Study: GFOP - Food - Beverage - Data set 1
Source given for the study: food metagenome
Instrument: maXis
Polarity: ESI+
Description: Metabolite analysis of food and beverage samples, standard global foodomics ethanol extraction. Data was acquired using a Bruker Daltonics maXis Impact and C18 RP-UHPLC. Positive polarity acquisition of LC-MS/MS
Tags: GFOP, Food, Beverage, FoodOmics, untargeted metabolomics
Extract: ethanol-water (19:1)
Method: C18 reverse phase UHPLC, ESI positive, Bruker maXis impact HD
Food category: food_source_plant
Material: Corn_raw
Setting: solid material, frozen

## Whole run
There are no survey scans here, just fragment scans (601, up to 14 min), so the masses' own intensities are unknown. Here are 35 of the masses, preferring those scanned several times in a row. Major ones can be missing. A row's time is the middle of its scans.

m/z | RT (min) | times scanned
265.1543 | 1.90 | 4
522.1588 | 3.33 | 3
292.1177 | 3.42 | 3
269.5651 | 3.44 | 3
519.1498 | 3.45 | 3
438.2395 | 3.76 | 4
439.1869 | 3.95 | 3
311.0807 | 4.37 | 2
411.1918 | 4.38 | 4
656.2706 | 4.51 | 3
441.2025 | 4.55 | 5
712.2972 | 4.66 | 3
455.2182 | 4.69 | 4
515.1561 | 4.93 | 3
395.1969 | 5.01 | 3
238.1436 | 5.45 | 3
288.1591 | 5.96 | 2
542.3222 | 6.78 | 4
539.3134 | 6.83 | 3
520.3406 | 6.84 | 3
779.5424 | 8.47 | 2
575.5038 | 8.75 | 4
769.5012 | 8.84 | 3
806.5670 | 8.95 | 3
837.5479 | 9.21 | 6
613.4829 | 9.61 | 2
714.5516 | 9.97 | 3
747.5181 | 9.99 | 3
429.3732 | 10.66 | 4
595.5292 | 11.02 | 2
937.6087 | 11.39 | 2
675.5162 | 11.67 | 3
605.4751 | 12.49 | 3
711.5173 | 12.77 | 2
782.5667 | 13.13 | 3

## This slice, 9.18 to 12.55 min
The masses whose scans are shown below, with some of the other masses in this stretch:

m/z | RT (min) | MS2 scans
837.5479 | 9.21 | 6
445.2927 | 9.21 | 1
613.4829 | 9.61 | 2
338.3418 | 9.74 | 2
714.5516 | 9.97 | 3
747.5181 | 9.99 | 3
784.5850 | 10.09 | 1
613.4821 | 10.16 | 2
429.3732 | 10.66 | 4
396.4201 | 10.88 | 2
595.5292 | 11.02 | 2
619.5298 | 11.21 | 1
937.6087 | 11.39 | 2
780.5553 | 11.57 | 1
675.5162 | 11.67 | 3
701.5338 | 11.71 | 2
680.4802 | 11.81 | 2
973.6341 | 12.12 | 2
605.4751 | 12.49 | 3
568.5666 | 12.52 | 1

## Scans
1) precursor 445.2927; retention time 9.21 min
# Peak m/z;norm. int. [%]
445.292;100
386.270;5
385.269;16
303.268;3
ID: Best ion formula, uncertain: C25H42NaO5+.
Peaks:
303.268 C21H35O+ (loss of C4H7NaO4)
385.269 C23H38NaO3+ (loss of C2H4O2)
445.292 C25H42NaO5+ precursor

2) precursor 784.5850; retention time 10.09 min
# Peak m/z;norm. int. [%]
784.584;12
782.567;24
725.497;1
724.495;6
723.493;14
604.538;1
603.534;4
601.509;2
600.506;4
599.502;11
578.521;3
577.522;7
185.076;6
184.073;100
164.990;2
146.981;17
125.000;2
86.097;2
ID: C44H83NO8P+; most likely C44H82NO8P as [M+H]+. No structure assigned. Likely class: Glycerophospholipids.
Peaks:
184.073 C5H15NO4P+
599.502 C39H67O4+
603.534 C39H71O4+ (loss of C5H12NO4P)
784.584 C44H83NO8P+ precursor

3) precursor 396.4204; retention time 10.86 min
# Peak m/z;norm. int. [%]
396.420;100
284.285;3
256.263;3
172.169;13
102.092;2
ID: Ion formula C26H54NO+; adduct and structure open. Likely class: Fatty Acyls.
Peaks:
102.092 C5H12NO+
172.169 C10H22NO+
256.263 C16H34NO+ (loss of C10H20)
396.420 C26H54NO+ precursor
Candidates for C26H53NO [M+H]+, with the chance of each:
0.43 N-hexadecyldecanamide, CCCCCCCCCCCCCCCCNC(=O)CCCCCCCCC
0.20 N-decylhexadecanamide, CCCCCCCCCCCCCCCC(=O)NCCCCCCCCCC
0.08 CC(C)(C)CCCCCC(=O)NC(CC(C)(C)C)(CC(C)(C)C)CC(C)(C)C
0.04 N-(7,7-dimethyloctyl)hexadecanamide, CCCCCCCCCCCCCCCC(=O)NCCCCCCC(C)(C)C
0.25 other

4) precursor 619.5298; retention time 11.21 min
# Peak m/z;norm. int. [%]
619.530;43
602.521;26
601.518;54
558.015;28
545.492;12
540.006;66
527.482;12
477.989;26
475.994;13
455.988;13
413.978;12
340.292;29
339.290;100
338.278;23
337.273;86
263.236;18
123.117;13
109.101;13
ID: C39H71O5+; most likely C39H70O5 as [M+H]+. No structure assigned. Likely class: Glycerolipids.
Peaks:
109.101 C8H13+
123.117 C9H15+
263.236 C18H31O+
337.273 C21H37O3+
339.290 C21H39O3+
527.482 C36H63O2+ (loss of C3H8O3)
545.492 C36H65O3+ (loss of C3H6O2)
601.518 C39H69O4+ (loss of H2O)
619.530 C39H71O5+ precursor

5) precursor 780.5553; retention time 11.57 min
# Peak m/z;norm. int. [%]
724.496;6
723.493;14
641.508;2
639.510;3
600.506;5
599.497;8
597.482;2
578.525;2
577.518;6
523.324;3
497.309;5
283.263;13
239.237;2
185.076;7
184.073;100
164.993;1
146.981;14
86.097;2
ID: [M+H]+ of PC 36:5, C44H78NO8P.
Peaks:
184.073 C5H15NO4P+
283.263 C18H35O2+
577.518 C37H69O4+
723.493 C41H72O8P+ (loss of C3H7N)

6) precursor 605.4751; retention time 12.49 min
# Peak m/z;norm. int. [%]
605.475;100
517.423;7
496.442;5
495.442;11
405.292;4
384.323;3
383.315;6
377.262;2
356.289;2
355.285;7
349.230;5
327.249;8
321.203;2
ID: Best ion formula, uncertain: C35H66NaO6+.
Peaks:
321.203 C17H30NaO4+
327.249 C17H36NaO4+
355.285 C21H39O4+
383.315 C23H43O4+
495.442 C31H59O4+ (loss of C4H7NaO2)
605.475 C35H66NaO6+ precursor

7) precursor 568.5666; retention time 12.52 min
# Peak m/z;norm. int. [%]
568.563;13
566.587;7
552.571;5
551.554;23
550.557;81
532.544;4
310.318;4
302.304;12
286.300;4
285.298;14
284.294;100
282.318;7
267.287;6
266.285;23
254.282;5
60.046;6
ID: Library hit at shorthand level: Cer 36:0;O2 | C36H73NO3 | [M+H]+. Belongs to ceramide.
Peaks:
284.294 C18H38NO+
302.304 C18H40NO2+
532.544 C36H70NO+ (loss of 2 H2O)
550.557 C36H72NO2+ (loss of H2O)
568.563 C36H74NO3+ precursor

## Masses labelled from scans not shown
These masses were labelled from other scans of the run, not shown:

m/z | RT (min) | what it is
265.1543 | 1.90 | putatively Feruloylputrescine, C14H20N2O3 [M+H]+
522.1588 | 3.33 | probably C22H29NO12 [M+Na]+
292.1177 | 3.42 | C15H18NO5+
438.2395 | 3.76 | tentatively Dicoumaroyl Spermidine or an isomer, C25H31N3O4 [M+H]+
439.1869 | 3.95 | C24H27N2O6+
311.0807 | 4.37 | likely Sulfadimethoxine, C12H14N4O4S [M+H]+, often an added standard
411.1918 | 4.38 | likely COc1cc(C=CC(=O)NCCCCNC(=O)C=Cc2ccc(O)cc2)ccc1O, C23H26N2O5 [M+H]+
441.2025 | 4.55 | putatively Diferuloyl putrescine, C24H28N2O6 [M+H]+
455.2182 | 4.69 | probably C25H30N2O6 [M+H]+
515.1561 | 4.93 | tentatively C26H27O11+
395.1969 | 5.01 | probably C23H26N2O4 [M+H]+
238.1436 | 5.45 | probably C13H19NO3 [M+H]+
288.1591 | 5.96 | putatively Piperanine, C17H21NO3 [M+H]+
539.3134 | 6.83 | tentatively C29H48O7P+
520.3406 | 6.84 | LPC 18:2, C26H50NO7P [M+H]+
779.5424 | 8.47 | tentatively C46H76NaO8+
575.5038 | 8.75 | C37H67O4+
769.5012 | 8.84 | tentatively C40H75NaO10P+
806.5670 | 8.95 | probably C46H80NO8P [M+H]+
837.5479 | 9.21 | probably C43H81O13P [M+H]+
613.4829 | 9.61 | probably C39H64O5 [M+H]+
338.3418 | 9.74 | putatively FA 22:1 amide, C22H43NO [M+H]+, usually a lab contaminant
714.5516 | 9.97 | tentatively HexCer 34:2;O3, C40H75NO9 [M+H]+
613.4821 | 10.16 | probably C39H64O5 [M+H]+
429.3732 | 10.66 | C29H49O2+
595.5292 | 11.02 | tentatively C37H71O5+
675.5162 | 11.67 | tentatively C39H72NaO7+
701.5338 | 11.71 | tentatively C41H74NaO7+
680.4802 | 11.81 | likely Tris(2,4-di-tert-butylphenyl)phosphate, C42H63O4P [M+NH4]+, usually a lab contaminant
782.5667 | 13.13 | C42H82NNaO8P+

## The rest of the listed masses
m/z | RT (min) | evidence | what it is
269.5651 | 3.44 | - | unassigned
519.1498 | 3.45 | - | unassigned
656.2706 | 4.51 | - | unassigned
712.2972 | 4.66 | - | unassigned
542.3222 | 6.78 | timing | probably [M+Na]+ of the molecule that gives 520.3406 (LPC 18:2)
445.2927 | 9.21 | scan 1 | tentatively C25H42NaO5+
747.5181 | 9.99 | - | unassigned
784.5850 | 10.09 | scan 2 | probably C44H82NO8P [M+H]+
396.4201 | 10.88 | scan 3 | C26H54NO+
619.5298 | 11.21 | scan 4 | probably C39H70O5 [M+H]+
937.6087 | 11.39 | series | likely an ethoxylated polymer, in a series with steps of C2H4O
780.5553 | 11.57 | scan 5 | PC 36:5, C44H78NO8P [M+H]+
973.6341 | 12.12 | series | likely an ethoxylated polymer, in a series with steps of C2H4O
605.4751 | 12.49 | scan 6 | tentatively C35H66NaO6+
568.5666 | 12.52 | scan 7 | putatively Cer 36:0;O2, C36H73NO3 [M+H]+
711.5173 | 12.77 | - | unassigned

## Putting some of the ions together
- At 6.84 min, 2 masses probably come from one molecule, LPC 18:2 (C26H50NO7P): 520.3406 [M+H]+ and 542.3222 [M+Na]+.